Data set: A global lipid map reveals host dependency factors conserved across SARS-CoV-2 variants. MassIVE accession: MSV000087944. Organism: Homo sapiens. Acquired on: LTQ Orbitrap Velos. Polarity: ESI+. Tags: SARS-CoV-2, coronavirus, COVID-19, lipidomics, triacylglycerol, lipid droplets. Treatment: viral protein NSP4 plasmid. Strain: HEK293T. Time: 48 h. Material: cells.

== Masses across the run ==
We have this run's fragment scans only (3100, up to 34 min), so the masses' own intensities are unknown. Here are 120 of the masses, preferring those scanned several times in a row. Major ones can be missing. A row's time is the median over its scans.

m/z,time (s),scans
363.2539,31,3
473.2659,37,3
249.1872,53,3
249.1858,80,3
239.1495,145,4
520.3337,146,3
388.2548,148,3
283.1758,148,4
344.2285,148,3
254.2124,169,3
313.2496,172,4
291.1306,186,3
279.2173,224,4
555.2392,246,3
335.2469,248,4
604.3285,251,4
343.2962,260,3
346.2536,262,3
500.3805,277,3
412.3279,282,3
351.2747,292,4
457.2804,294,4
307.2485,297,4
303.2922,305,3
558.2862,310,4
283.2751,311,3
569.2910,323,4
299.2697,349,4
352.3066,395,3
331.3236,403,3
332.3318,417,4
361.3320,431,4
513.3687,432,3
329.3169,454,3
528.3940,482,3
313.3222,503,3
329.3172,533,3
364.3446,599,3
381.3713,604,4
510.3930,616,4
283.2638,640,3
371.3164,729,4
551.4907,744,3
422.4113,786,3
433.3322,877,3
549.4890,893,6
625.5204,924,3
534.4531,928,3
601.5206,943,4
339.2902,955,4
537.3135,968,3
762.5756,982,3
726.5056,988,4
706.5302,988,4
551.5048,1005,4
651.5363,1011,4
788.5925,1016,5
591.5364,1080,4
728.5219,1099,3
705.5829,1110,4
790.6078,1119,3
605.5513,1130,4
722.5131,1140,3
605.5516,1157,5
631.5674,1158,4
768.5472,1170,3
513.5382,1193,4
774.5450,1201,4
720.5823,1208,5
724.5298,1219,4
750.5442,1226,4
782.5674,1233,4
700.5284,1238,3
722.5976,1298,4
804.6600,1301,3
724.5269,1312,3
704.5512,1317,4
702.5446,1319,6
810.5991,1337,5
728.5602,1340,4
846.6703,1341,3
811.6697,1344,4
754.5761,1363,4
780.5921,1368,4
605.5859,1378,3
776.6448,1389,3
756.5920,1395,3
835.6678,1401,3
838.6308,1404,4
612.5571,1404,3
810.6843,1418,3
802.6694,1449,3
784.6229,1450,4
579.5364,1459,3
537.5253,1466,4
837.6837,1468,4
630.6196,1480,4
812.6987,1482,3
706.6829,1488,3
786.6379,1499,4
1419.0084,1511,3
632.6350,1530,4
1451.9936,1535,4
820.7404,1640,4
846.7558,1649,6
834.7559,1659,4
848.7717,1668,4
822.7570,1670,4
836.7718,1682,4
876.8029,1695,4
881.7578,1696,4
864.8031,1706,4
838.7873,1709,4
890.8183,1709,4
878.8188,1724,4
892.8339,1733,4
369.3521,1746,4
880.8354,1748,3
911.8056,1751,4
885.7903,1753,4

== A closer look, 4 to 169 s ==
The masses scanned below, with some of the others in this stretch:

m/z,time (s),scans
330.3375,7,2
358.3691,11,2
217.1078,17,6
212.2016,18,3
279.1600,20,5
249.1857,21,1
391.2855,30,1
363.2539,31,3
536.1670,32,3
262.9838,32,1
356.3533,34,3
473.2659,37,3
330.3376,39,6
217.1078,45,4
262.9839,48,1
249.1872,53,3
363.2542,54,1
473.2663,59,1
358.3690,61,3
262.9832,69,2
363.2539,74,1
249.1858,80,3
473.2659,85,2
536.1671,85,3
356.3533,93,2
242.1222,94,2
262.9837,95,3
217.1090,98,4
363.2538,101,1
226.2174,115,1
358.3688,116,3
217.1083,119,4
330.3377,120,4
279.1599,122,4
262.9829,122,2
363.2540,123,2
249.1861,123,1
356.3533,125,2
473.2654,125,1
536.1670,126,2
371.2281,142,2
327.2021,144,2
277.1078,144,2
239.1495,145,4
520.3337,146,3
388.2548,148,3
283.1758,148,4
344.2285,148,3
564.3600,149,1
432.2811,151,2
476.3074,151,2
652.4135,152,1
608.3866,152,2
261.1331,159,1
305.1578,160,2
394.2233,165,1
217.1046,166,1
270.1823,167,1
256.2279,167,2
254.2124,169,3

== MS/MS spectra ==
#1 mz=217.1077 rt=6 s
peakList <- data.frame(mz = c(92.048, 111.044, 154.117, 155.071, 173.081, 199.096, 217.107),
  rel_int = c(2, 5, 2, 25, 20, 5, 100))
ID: Tentative composition C10H17O5+. This spectrum alone may not be enough to confirm it. Confidence 0.65.
Structure candidates, most likely first:
- bis(2-hydroxyethyl) hexanedioate, O=C(CCCCC(=O)OCCO)OCCO as [M+H-H2O]+: 0.07
- Lactone G (AA-DEG), O=C1CCCCC(=O)OCCOCCO1 as [M+H]+: 0.07
- 6-[2-(2-hydroxyethoxy)ethoxy]-6-oxohexanoic acid, O=C(O)CCCCC(=O)OCCOCCO as [M+H-H2O]+: 0.05
- none of these: 0.81
Peak formulas, by exact mass:
- 111.044 = C6H7O2+
- 155.071 = C8H11O3+ loss of C2H6O2
- 173.081 = C8H13O4+ loss of C2H4O
- 199.096 = C10H15O4+ loss of H2O
- 217.107 = C10H17O5+ (precursor)

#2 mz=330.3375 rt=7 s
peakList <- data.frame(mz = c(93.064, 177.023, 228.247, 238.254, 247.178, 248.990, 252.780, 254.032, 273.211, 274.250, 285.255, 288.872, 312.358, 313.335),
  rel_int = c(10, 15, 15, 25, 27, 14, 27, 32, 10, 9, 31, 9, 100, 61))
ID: The ion is C20H44NO2+. Some main peaks are unassigned, so the spectrum may be mixed.

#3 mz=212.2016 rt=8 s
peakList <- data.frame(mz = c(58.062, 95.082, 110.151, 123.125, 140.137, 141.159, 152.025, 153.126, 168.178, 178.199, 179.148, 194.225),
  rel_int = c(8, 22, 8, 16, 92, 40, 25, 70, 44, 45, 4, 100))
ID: Tentative composition C13H26NO+. This scan alone may not settle the call. Some main peaks are unassigned, so the spectrum may be mixed.

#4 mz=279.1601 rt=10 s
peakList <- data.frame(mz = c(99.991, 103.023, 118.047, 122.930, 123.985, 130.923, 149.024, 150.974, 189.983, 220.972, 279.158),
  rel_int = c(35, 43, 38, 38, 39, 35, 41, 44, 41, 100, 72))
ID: Tentative composition C16H23O4+. This scan alone may not settle the call.

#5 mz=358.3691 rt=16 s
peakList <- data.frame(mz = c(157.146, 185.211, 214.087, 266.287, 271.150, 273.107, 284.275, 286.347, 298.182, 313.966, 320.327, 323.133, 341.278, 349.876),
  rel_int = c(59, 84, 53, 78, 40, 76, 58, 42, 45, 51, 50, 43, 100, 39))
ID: Tentative composition C22H48NO2+. Some main peaks are unassigned, so the spectrum may be mixed.

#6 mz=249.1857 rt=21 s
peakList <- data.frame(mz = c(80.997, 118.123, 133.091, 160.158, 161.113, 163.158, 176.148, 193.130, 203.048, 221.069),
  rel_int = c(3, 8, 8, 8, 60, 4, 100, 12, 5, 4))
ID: Tentative composition C16H25O2+. This scan alone may not settle the call. Some main peaks are unassigned, so the spectrum may be mixed.

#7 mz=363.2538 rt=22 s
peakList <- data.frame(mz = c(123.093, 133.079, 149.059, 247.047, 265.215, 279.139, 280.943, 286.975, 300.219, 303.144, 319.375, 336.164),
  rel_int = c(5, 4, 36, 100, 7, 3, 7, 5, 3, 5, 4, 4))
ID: Tentative composition C22H35O4+. Some main peaks are unassigned, so the spectrum may be mixed.

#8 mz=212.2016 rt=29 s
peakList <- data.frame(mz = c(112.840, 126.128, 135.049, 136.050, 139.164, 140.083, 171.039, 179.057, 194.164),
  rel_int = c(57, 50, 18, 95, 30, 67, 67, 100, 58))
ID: Tentative composition C13H26NO+. This scan alone may not settle the call. Some main peaks are unassigned, so the spectrum may be mixed.

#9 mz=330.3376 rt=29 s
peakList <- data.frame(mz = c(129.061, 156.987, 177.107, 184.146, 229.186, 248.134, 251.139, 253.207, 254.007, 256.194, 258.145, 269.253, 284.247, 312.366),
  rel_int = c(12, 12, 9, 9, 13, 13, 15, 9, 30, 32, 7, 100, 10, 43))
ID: Tentative composition C20H44NO2+. Some main peaks are unassigned, so the spectrum may be mixed.

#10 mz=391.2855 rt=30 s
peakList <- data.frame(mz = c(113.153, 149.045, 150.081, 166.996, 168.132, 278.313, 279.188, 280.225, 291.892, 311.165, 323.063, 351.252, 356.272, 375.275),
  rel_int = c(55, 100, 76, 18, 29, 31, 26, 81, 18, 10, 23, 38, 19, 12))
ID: Tentative composition C24H39O4+. This scan alone may not settle the call. Some main peaks are unassigned, so the spectrum may be mixed.

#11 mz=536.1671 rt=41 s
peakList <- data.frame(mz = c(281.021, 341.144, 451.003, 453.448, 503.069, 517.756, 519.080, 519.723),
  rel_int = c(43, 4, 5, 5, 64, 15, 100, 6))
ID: Likely siloxane background ion. This scan alone may not settle the call. Confidence 0.93.

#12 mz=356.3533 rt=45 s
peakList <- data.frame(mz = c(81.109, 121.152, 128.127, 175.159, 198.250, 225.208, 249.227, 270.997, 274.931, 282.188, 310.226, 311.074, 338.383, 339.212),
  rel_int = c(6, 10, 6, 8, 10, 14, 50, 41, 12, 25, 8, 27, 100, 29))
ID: Tentative composition C22H46NO2+. Some main peaks are unassigned, so the spectrum may be mixed.

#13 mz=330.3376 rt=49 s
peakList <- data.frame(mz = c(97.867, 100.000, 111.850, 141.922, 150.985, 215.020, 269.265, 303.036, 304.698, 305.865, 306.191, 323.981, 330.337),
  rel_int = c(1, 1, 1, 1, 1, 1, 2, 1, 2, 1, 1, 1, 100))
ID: Tentative composition C20H44NO2+. This scan alone may not settle the call.

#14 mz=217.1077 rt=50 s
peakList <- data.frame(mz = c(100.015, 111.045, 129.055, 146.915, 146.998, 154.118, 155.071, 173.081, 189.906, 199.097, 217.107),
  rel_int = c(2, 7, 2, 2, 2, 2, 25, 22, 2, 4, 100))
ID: Tentative composition C10H17O5+. This spectrum alone may not be enough to confirm it. Confidence 0.62.
Structure candidates, most likely first:
- bis(2-hydroxyethyl) hexanedioate, O=C(CCCCC(=O)OCCO)OCCO as [M+H-H2O]+: 0.07
- Lactone G (AA-DEG), O=C1CCCCC(=O)OCCOCCO1 as [M+H]+: 0.07
- 6-[2-(2-hydroxyethoxy)ethoxy]-6-oxohexanoic acid, O=C(O)CCCCC(=O)OCCOCCO as [M+H-H2O]+: 0.05
- none of these: 0.81
Peak formulas, by exact mass:
- 111.045 = C6H7O2+
- 129.055 = C6H9O3+ loss of C4H8O2
- 155.071 = C8H11O3+ loss of C2H6O2
- 173.081 = C8H13O4+ loss of C2H4O
- 199.097 = C10H15O4+ loss of H2O
- 217.107 = C10H17O5+ (precursor)

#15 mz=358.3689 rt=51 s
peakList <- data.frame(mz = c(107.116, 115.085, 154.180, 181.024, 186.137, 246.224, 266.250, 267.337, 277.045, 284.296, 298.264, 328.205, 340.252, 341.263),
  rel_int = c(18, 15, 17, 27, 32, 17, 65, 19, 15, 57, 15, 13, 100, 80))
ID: Tentative composition C22H48NO2+. Some main peaks are unassigned, so the spectrum may be mixed.

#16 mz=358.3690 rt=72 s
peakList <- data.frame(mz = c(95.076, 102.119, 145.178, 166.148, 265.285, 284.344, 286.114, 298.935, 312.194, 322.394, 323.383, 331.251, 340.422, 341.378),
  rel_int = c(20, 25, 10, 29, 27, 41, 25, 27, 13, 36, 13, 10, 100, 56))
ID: Tentative composition C22H48NO2+. This scan alone may not settle the call. Some main peaks are unassigned, so the spectrum may be mixed.

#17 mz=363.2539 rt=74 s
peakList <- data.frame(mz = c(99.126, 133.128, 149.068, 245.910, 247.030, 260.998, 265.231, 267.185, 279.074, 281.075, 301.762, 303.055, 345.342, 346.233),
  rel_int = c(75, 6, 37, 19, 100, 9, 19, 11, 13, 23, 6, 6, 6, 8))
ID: Tentative composition C22H35O4+. This scan alone may not settle the call. Some main peaks are unassigned, so the spectrum may be mixed.

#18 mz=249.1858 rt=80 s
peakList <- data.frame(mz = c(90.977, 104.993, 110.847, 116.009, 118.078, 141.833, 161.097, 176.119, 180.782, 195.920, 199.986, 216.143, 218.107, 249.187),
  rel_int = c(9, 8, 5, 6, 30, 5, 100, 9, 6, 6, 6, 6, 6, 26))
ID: Ranked ion formulas (unconfirmed): C16H25O2+ 0.42. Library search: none.

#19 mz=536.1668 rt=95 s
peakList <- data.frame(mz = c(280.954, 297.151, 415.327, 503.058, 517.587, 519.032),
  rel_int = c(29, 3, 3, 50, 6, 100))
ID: Likely siloxane background ion. This scan alone may not settle the call. Confidence 0.93.

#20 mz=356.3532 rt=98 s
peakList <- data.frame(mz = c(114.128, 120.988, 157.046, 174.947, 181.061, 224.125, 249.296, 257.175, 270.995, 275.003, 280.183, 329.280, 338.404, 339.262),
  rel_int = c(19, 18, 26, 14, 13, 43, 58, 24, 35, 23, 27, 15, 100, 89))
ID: Tentative composition C22H46NO2+. Some main peaks are unassigned, so the spectrum may be mixed.

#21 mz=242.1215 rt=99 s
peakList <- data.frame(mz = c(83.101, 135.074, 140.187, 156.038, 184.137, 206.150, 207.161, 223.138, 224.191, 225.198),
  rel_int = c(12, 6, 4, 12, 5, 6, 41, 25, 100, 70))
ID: Tentative composition C12H20NO2S+. This scan alone may not settle the call. Some main peaks are unassigned, so the spectrum may be mixed.

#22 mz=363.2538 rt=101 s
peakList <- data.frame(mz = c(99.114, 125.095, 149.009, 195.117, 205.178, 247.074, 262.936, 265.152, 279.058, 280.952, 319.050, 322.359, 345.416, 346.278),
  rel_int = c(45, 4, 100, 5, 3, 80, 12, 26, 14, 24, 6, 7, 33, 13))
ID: Tentative composition C22H35O4+. Some main peaks are unassigned, so the spectrum may be mixed.

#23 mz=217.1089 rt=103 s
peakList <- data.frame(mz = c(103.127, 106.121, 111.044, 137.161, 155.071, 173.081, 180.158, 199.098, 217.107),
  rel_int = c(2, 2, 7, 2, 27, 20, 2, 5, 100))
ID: Precursor loses H2O to 199.098. Small ions: 173.081 C8H13O4+, 155.071 C8H11O3+, 111.044 C6H7O2+. No confident formula. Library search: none.

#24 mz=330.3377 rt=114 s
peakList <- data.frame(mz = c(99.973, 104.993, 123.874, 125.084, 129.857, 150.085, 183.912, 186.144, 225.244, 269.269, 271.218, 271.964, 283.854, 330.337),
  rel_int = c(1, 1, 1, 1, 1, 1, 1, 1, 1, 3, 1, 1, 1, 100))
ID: Tentative composition C20H44NO2+. This scan alone may not settle the call.

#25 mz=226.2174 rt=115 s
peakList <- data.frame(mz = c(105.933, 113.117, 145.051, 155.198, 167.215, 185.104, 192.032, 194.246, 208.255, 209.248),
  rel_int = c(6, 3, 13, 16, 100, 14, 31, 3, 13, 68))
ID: Tentative composition C14H28NO+. This scan alone may not settle the call. Some main peaks are unassigned, so the spectrum may be mixed.

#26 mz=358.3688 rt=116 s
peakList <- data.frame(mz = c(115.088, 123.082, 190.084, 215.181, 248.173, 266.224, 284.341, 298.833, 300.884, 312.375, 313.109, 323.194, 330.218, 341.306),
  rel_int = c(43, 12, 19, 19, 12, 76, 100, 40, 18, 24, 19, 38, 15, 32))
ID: Tentative composition C22H48NO2+. Some main peaks are unassigned, so the spectrum may be mixed.

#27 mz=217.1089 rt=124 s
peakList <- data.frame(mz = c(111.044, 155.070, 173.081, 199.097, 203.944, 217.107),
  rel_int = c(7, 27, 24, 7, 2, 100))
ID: Precursor loses H2O to 199.097. Small ions: 173.081 C8H13O4+, 155.070 C8H11O3+, 111.044 C6H7O2+. No confident formula. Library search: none.

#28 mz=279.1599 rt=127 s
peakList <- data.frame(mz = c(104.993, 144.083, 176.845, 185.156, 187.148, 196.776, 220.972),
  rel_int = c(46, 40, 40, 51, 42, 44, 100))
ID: Tentative composition C16H23O4+. This scan alone may not settle the call.

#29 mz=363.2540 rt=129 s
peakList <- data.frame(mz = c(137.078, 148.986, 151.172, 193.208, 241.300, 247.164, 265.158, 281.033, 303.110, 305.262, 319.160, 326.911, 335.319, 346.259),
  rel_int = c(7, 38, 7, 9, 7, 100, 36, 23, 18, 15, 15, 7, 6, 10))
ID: Tentative composition C22H35O4+. This scan alone may not settle the call. Some main peaks are unassigned, so the spectrum may be mixed.

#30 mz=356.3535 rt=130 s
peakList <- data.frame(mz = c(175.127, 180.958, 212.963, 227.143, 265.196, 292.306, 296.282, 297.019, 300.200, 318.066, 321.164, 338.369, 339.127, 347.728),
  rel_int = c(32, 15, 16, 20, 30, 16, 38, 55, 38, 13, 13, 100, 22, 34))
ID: Tentative composition C22H46NO2+. Some main peaks are unassigned, so the spectrum may be mixed.

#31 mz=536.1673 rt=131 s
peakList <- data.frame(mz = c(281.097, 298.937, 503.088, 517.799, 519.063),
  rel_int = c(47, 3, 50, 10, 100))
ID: Likely siloxane background ion. This scan alone may not settle the call. Confidence 0.88.

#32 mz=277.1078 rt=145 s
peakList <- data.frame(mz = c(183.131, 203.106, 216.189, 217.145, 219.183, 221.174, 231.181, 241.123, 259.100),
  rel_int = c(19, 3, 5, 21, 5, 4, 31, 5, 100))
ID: The ion is C15H17O5+. This scan alone may not settle the call.

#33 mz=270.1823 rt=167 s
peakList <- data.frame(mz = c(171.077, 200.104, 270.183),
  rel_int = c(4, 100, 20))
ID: Ranked ion formulas (unconfirmed): C13H24N3O3+ 0.12. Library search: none.

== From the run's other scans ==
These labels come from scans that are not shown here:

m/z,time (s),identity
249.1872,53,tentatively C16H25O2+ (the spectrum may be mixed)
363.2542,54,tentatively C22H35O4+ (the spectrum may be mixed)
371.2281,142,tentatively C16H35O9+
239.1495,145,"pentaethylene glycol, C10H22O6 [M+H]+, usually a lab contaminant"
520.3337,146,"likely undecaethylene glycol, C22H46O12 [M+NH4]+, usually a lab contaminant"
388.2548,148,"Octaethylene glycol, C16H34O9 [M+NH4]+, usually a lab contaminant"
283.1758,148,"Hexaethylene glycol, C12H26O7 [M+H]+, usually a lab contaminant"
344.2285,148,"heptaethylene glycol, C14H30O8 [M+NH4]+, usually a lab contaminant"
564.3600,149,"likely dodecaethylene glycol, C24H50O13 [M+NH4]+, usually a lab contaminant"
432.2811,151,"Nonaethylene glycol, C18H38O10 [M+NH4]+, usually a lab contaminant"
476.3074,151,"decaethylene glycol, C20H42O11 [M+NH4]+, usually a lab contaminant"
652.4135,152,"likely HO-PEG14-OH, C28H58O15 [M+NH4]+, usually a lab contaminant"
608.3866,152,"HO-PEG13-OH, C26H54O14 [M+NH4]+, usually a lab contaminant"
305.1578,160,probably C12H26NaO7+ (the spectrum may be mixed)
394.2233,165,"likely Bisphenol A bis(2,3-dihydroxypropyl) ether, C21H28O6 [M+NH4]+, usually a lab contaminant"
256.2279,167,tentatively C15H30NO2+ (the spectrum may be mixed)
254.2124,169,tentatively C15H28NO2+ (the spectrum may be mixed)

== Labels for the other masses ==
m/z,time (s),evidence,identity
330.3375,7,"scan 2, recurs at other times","probably C20H44NO2+ (the spectrum may be mixed) (perhaps background, or a peak's tail)"
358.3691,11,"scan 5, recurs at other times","tentatively C22H48NO2+ (the spectrum may be mixed) (perhaps background, or a peak's tail)"
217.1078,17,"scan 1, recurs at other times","tentatively C10H17O5+ (perhaps background, or a peak's tail)"
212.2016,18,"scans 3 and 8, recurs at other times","tentatively C13H26NO+ (the spectrum may be mixed) (perhaps background, or a peak's tail)"
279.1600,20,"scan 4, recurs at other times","tentatively C16H23O4+ (perhaps background, or a peak's tail)"
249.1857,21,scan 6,tentatively C16H25O2+ (the spectrum may be mixed)
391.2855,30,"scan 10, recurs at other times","tentatively C24H39O4+ (the spectrum may be mixed) (perhaps background, or a peak's tail)"
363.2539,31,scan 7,tentatively C22H35O4+ (the spectrum may be mixed)
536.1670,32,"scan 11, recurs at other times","probably a siloxane background ion (perhaps background, or a peak's tail)"
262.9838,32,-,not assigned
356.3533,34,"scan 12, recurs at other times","tentatively C22H46NO2+ (the spectrum may be mixed) (perhaps background, or a peak's tail)"
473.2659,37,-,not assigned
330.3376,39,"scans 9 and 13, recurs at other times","tentatively C20H44NO2+ (the spectrum may be mixed) (perhaps background, or a peak's tail)"
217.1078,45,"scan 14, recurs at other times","tentatively C10H17O5+ (perhaps background, or a peak's tail)"
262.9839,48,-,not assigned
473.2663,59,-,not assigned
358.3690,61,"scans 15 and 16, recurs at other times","tentatively C22H48NO2+ (the spectrum may be mixed) (perhaps background, or a peak's tail)"
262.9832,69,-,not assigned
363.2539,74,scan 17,tentatively C22H35O4+ (the spectrum may be mixed)
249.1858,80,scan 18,not assigned
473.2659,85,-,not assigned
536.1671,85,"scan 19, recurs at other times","probably a siloxane background ion (perhaps background, or a peak's tail)"
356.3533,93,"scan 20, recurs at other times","tentatively C22H46NO2+ (the spectrum may be mixed) (perhaps background, or a peak's tail)"
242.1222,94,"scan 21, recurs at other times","tentatively C12H20NO2S+ (the spectrum may be mixed) (perhaps background, or a peak's tail)"
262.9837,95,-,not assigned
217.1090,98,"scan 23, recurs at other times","not assigned (perhaps background, or a peak's tail)"
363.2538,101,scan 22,tentatively C22H35O4+ (the spectrum may be mixed)
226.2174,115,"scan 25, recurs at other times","tentatively C14H28NO+ (the spectrum may be mixed) (perhaps background, or a peak's tail)"
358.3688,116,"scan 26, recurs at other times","tentatively C22H48NO2+ (the spectrum may be mixed) (perhaps background, or a peak's tail)"
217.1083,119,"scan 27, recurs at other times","not assigned (perhaps background, or a peak's tail)"
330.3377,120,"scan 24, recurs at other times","tentatively C20H44NO2+ (perhaps background, or a peak's tail)"
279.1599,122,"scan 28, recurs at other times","tentatively C16H23O4+ (perhaps background, or a peak's tail)"
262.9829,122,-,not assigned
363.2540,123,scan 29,tentatively C22H35O4+ (the spectrum may be mixed)
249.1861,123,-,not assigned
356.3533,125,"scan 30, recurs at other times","tentatively C22H46NO2+ (the spectrum may be mixed) (perhaps background, or a peak's tail)"
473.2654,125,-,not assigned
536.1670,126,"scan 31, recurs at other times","probably a siloxane background ion (perhaps background, or a peak's tail)"
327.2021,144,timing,"probably [M+H]+ of the molecule that gives 344.2285 (heptaethylene glycol), usually a lab contaminant"
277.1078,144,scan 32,probably C15H17O5+
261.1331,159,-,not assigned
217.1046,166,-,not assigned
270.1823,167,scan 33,not assigned

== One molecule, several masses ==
- At 148 s, 2 masses probably come from one molecule, heptaethylene glycol (C14H30O8), usually a lab contaminant: 344.2285 [M+NH4]+ and 327.2021 [M+H]+.